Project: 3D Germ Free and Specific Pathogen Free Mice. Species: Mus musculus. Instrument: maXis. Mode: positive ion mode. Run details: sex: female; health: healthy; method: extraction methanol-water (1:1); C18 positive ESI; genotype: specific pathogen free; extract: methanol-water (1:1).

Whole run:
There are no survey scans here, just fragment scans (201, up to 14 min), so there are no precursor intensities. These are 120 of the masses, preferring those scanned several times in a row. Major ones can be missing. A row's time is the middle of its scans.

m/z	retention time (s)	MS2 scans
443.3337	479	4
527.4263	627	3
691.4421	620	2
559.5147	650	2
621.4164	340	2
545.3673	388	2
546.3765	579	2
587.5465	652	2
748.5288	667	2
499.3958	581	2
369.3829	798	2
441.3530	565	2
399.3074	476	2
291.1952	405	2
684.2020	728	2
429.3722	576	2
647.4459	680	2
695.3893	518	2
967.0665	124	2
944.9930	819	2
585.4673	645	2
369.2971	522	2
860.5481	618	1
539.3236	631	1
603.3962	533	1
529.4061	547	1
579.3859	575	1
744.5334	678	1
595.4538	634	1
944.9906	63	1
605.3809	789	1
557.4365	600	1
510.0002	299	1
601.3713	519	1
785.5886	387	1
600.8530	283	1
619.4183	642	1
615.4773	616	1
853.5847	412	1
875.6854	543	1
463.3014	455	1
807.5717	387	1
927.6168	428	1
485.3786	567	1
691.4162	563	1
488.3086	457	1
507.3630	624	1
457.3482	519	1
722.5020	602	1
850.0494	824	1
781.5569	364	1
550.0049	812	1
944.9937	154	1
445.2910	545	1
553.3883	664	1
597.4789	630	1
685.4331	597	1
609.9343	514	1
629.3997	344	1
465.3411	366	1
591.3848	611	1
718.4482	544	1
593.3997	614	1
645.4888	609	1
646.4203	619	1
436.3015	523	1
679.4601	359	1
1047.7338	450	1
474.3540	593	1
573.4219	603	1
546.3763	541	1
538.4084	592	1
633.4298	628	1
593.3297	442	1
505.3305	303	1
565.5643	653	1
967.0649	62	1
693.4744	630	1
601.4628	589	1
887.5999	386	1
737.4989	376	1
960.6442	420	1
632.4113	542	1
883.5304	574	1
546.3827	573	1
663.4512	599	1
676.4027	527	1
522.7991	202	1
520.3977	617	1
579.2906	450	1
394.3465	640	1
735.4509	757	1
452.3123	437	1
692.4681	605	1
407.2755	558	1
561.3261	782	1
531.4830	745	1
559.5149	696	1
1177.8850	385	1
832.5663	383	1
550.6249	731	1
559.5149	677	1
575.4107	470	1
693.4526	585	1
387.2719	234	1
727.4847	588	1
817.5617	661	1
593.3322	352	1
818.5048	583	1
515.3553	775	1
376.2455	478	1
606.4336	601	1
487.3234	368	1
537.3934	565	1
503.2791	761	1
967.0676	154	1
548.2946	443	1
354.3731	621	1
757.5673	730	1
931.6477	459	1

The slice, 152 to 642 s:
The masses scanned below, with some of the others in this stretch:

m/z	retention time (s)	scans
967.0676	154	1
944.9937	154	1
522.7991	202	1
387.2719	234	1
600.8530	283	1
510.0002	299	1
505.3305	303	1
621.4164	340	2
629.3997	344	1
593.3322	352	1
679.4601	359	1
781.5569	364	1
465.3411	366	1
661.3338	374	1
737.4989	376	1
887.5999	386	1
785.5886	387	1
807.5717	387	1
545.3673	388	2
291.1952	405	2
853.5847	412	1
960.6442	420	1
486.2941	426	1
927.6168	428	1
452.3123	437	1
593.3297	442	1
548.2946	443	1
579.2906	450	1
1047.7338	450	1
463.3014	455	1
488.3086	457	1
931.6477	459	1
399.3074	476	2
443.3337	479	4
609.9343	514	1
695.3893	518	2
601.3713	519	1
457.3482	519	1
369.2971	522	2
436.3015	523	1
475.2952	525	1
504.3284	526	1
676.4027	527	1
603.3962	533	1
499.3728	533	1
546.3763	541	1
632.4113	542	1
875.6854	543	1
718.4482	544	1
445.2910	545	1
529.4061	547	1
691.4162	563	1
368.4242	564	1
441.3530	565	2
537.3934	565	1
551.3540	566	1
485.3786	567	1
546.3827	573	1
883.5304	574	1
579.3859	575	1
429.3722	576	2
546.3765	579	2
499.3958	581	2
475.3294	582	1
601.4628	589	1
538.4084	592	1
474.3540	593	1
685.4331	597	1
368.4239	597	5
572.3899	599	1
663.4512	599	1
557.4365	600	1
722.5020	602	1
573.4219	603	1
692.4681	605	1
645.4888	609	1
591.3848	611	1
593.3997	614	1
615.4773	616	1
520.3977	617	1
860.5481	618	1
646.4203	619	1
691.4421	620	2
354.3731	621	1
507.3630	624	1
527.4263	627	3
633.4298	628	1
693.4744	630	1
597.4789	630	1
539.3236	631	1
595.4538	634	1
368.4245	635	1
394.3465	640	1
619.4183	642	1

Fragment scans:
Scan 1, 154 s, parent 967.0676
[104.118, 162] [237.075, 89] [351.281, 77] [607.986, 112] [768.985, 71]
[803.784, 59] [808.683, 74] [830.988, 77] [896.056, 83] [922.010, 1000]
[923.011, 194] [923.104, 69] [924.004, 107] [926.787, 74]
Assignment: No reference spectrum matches. No formula scored well. Neutral losses: C2H7N to 922.010. Fragments with one fitting formula: 104.118 C4H14N3+.

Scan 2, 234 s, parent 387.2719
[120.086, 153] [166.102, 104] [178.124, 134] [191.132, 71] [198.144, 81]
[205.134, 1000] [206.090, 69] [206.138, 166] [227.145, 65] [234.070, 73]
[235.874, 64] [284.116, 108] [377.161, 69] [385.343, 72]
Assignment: Composition C20H36N4NaO2+; not identified further. This scan alone may not settle the call. Estimated probability 0.95.
Fragment ions: 178.124 C11H16NO+; 205.134 C12H17N2O+; 206.090 C8H13N3NaO2+

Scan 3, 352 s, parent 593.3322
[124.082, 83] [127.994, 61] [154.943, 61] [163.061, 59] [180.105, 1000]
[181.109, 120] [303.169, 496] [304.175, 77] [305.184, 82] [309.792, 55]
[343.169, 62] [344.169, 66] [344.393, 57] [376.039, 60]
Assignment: Ion C33H45N4O6+, likely [M+H]+ of C33H44N4O6; structure open.

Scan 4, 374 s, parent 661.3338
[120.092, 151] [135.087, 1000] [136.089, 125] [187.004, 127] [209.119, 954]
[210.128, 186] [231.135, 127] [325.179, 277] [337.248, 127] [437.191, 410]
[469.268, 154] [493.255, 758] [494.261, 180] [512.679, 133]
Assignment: Best ion formula, uncertain: C39H49O9+. This scan alone may not settle the call. Much of the strong signal is not assigned to this ion.

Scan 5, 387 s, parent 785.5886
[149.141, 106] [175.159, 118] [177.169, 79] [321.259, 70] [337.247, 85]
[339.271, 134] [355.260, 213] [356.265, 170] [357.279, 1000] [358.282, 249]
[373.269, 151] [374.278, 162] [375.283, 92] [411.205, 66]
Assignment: Best ion formula, uncertain: C48H81O8+.

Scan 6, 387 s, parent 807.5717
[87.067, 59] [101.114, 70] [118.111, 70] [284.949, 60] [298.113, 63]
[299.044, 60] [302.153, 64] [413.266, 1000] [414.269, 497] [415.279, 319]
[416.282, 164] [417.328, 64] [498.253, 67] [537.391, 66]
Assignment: Best ion formula, uncertain: C48H80NaO8+. Estimated probability 0.83.
Fragment ions: 413.266 C24H38NaO4+; 415.279 C24H40NaO4+

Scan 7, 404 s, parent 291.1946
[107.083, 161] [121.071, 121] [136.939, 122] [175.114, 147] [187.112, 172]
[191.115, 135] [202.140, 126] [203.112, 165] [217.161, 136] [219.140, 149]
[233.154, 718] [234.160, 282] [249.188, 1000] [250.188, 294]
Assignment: Best ion formula, uncertain: C18H27O3+. Much of the strong signal is not assigned to this ion.

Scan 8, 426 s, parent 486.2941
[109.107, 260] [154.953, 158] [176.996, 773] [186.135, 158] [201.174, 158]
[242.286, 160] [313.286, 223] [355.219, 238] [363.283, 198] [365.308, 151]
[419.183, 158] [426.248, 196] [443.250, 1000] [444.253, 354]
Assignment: Best ion formula, uncertain: C23H46NNaO6P+.

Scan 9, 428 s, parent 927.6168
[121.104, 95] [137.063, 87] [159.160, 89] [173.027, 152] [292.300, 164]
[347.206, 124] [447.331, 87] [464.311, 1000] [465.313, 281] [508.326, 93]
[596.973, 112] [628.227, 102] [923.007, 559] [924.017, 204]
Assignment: Best ion formula, uncertain: C46H93N2O12P2+. Another ion of the same compound would help confirm this. Estimated probability 0.81.
Fragment ions: 292.300 C20H38N+; 464.311 C23H47NO6P+

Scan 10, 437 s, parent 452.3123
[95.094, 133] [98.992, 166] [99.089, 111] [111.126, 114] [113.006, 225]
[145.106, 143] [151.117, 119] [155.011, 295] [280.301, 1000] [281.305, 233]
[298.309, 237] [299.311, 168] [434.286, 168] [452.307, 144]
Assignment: Best ion formula, uncertain: C22H47NO6P+.

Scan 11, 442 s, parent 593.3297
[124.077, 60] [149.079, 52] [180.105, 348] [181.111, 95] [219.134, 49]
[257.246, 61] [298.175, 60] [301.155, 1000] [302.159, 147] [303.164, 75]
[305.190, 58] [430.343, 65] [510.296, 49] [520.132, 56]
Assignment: Best ion formula, uncertain: C33H45N4O6+. This scan alone may not settle the call. Estimated probability 0.79.
Chance of each structure for C33H44N4O6 [M+H]+: Urobilinogen, CCC1=C(C)C(Cc2[nH]c(Cc3[nH]c(CC4NC(=O)C(C)=C4CC)c(C)c3CCC(=O)O)c(CCC(=O)O)c2C)NC1=O: 24%; CCC1=C(C)C(Cc2[nH]c(Cc3[nH]c(C=C4NC(=O)C(C)C4CC)c(C)c3CCC(O)O)c(CCC(=O)O)c2C)=NC1=O: 3%; CCC1=C(C)C(Cc2[nH]c(Cc3[nH]c(C=C4NC(O)C(C)C4CC)c(C)c3CCC(=O)O)c(CCC(=O)O)c2C)=NC1=O: 3%; other: 70%
Fragment ions: 219.134 C9H19N2O4+; 298.175 C14H24N3O4+; 301.155 C17H21N2O3+; 305.190 C22H25O+; 510.296 C29H40N3O5+ (C4H5NO lost)

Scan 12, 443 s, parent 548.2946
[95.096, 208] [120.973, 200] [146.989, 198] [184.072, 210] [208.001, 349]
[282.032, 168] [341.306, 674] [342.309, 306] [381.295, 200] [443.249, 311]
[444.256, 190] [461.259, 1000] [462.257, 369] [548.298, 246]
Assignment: Composition C24H48NNaO9P+; not identified further.

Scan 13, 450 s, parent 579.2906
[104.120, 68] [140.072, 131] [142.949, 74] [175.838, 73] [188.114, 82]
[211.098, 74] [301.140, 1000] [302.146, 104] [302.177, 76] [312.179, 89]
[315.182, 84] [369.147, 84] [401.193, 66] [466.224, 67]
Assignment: Best ion formula, uncertain: C32H44NaO8+. This scan alone may not settle the call. Estimated probability 0.80.
Fragment ions: 301.140 C16H22NaO4+; 315.182 C16H27O6+; 401.193 C21H30NaO6+

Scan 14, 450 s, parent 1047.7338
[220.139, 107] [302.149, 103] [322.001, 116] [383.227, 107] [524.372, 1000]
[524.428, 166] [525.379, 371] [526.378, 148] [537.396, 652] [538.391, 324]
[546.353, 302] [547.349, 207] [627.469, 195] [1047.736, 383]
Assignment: Composition C52H109N2O14P2+; not identified further. This scan alone may not settle the call. Much of the strong signal is not assigned to this ion.

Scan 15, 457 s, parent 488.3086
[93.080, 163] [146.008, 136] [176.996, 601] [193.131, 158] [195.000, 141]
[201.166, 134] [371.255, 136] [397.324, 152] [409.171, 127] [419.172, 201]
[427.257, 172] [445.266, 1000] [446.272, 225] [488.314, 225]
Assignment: Composition C23H48NNaO6P+; not identified further. This scan alone may not settle the call.

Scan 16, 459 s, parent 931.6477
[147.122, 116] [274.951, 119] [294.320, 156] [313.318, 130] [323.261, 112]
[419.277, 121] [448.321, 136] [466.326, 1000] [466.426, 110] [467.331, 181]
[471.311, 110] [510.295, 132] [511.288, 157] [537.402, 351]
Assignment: Best ion formula, uncertain: C46H97N2O12P2+. This scan alone may not settle the call. Estimated probability 0.79.
Fragment ions: 274.951 C8H5O7P2+; 466.426 C29H56NO3+

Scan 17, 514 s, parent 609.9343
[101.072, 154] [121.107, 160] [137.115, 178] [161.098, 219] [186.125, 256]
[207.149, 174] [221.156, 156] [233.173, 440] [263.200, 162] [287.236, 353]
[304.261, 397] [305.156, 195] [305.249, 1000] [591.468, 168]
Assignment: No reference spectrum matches. No formula scored well. Fragments with one fitting formula: 101.072 C4H9N2O+.

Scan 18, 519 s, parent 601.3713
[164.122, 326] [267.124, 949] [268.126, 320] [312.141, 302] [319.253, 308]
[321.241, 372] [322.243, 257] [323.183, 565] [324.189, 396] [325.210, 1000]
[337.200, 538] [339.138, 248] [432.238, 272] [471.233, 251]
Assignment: Best ion formula, uncertain: C35H53O8+. This scan alone may not settle the call. Much of the strong signal is not assigned to this ion.

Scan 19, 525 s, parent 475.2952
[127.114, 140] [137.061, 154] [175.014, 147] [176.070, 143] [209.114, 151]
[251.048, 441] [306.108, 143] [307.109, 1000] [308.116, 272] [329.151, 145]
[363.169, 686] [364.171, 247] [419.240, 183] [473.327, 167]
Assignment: Best ion formula, uncertain: C28H44O4P+. This scan alone may not settle the call. Much of the strong signal is not assigned to this ion.

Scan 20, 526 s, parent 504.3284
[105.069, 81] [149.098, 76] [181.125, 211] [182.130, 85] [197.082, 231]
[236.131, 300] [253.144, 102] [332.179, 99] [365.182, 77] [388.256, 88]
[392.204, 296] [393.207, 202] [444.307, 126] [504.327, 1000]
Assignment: Best ion formula, uncertain: C27H47NNaO6+. This scan alone may not settle the call.

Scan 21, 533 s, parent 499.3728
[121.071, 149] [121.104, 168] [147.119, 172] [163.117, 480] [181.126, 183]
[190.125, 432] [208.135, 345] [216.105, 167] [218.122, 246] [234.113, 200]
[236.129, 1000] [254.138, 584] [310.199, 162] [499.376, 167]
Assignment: Best ion formula, uncertain: C27H51N2O6+. Another ion of the same compound would help confirm this. Much of the strong signal is not assigned to this ion.

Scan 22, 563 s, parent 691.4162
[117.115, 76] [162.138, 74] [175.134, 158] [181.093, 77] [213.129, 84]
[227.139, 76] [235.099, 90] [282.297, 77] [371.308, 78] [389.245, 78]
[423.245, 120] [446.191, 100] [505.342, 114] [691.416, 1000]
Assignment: Composition C40H60NaO8+; not identified further. Another ion of the same compound would help confirm this.

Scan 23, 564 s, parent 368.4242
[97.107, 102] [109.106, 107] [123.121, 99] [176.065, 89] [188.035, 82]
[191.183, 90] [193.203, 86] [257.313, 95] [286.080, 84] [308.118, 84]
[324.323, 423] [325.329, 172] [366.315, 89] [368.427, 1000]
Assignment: Best ion formula, uncertain: C25H54N+. This scan alone may not settle the call.

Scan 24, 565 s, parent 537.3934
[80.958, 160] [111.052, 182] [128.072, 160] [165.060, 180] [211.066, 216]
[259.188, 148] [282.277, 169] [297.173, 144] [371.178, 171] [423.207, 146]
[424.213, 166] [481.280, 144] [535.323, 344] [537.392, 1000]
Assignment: Best ion formula, uncertain: C35H53O4+. This scan alone may not settle the call. Much of the strong signal is not assigned to this ion.

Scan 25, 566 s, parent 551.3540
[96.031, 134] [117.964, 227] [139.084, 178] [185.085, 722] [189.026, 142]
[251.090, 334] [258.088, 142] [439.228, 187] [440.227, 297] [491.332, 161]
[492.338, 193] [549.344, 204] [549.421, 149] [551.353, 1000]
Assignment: Best ion formula, uncertain: C29H52NaO8+. This scan alone may not settle the call. Much of the strong signal is not assigned to this ion.

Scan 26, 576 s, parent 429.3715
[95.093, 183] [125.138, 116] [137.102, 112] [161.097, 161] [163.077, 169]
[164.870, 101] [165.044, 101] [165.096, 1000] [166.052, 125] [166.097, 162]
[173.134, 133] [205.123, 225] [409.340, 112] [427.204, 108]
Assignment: Composition C29H49O2+; not identified further. Much of the strong signal is not assigned to this ion.

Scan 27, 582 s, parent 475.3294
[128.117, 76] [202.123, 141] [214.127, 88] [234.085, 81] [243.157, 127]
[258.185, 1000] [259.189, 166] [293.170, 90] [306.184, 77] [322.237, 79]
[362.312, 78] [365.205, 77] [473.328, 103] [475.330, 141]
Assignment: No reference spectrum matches. No formula scored well. Fragments with one fitting formula: 128.117 C6H14N3+.

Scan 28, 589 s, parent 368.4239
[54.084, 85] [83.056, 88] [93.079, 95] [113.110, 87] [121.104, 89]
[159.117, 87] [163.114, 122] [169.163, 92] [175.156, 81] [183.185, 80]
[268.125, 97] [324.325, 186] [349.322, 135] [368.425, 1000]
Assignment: Best ion formula, uncertain: C25H54N+. This scan alone may not settle the call.

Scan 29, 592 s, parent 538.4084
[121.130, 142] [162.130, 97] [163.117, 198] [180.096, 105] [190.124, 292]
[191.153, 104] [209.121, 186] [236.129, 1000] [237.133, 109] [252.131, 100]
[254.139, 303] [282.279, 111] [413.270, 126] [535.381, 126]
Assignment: Best ion formula, uncertain: C31H56NO6+. Estimated probability 0.88.
Chance of each structure for C31H55NO6 [M+H]+: Malyngamide E, CCCCCCCC(C)CC(CC=CCCC(=O)NC(COC)C(O)C1=CC(C)C(O)C(C)(C)C1=O)OC: 19%; other: 81%
Fragment ions: 209.121 C15H15N+•; 236.129 C13H18NO3+; 254.139 C13H20NO4+; 282.279 C18H36NO+

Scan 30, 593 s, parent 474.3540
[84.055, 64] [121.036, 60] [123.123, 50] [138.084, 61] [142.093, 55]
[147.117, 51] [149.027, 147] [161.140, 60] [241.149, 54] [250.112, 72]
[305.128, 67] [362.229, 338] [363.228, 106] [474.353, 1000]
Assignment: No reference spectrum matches. No formula scored well. Fragments with one fitting formula: 161.140 C6H17N4O+, 147.117 C11H15+.

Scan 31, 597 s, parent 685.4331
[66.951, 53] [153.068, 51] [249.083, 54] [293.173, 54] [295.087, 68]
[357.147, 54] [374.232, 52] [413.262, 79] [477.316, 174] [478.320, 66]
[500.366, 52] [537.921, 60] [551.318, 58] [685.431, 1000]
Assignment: Best ion formula, uncertain: C42H63NaO4P+. Another ion of the same compound would help confirm this.

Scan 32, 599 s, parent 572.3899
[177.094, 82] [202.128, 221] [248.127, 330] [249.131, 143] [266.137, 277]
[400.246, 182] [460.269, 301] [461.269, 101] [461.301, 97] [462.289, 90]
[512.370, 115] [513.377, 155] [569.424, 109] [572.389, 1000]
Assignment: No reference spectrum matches. No formula scored well. Neutral losses: C2H4O2 to 512.370.

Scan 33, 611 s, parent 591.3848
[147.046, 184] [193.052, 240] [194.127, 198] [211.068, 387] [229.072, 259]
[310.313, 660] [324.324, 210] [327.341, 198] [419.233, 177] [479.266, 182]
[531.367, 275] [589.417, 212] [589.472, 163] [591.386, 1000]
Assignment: Best ion formula, uncertain: C34H55O8+. This scan alone may not settle the call. Much of the strong signal is not assigned to this ion.

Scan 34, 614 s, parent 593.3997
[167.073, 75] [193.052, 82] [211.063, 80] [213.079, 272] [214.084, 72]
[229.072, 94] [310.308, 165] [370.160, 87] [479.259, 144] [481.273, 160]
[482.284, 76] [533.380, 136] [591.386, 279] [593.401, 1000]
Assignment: Best ion formula, uncertain: C32H58NaO8+. This scan alone may not settle the call.

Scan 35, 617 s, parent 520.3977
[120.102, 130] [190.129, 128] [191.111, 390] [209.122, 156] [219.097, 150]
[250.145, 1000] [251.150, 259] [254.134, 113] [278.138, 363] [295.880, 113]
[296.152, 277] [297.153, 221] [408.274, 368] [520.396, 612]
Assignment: Best ion formula, uncertain: C31H54NO5+. This scan alone may not settle the call.

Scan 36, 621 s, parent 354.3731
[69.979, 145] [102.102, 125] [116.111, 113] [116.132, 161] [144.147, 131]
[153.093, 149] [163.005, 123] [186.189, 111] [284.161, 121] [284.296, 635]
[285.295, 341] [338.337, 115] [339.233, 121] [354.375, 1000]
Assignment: Best ion formula, uncertain: C23H48NO+. Much of the strong signal is not assigned to this ion.

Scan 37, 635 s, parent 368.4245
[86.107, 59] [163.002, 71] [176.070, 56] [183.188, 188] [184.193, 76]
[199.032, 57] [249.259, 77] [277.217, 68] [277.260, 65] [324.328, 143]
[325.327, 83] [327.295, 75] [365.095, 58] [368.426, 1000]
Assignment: Best ion formula, uncertain: C25H54N+. This scan alone may not settle the call.

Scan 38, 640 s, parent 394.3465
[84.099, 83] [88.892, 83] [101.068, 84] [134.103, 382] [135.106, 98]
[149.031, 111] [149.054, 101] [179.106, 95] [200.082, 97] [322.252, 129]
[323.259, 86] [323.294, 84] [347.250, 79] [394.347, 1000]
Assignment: Best ion formula, uncertain: C28H44N+. This scan alone may not settle the call.

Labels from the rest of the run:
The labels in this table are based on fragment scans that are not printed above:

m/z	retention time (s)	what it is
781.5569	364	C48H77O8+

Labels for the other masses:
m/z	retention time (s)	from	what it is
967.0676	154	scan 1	unknown
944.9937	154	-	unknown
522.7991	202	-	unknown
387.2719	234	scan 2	probably C20H36N4NaO2+
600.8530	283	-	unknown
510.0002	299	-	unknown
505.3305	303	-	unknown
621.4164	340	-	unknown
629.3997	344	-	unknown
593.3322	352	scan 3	probably C33H44N4O6 [M+H]+
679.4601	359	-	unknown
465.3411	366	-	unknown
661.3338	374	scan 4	tentatively C39H49O9+ (the spectrum may be mixed)
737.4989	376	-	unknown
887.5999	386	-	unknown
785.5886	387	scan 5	tentatively C48H81O8+
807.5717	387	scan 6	tentatively C48H80NaO8+
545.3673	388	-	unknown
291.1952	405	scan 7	tentatively C18H27O3+ (the spectrum may be mixed)
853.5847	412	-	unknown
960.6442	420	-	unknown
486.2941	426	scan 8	tentatively C23H46NNaO6P+
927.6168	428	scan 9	tentatively C46H93N2O12P2+
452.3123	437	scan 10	tentatively C22H47NO6P+
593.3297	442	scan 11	tentatively C33H45N4O6+
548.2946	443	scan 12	probably C24H48NNaO9P+
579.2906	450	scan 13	tentatively C32H44NaO8+
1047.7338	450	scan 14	probably C52H109N2O14P2+ (the spectrum may be mixed)
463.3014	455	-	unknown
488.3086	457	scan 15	probably C23H48NNaO6P+
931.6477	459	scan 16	tentatively C46H97N2O12P2+
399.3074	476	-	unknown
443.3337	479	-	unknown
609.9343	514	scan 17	unknown
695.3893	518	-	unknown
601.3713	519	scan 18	tentatively C35H53O8+ (the spectrum may be mixed)
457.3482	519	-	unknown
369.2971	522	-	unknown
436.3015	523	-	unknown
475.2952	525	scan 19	tentatively C28H44O4P+ (the spectrum may be mixed)
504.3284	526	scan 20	tentatively C27H47NNaO6+
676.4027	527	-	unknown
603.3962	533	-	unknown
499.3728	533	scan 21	tentatively C27H51N2O6+ (the spectrum may be mixed)
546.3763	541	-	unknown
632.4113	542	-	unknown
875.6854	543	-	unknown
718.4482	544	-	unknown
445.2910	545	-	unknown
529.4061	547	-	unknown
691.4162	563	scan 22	probably C40H60NaO8+
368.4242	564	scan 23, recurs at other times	tentatively C25H54N+ (perhaps background, or a peak's tail)
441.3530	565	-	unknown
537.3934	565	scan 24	tentatively C35H53O4+ (the spectrum may be mixed)
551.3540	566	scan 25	tentatively C29H52NaO8+ (the spectrum may be mixed)
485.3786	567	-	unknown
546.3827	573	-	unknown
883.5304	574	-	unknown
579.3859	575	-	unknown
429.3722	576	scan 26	probably C29H49O2+ (the spectrum may be mixed)
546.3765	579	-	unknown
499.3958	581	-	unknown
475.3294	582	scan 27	unknown
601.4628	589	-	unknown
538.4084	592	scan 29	tentatively C31H56NO6+
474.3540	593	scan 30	unknown
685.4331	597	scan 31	tentatively C42H63NaO4P+
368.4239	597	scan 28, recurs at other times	tentatively C25H54N+ (perhaps background, or a peak's tail)
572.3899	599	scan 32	unknown
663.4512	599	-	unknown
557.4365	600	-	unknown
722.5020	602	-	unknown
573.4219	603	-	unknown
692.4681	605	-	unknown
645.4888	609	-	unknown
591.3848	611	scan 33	tentatively C34H55O8+ (the spectrum may be mixed)
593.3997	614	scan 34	tentatively C32H58NaO8+
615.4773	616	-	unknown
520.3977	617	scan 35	tentatively C31H54NO5+
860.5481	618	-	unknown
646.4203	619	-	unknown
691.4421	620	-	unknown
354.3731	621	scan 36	tentatively C23H48NO+ (the spectrum may be mixed)
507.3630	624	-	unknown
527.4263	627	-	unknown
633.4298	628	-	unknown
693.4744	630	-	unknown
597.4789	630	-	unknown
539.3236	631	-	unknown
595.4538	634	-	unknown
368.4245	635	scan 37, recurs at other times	tentatively C25H54N+ (perhaps background, or a peak's tail)
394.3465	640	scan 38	tentatively C28H44N+
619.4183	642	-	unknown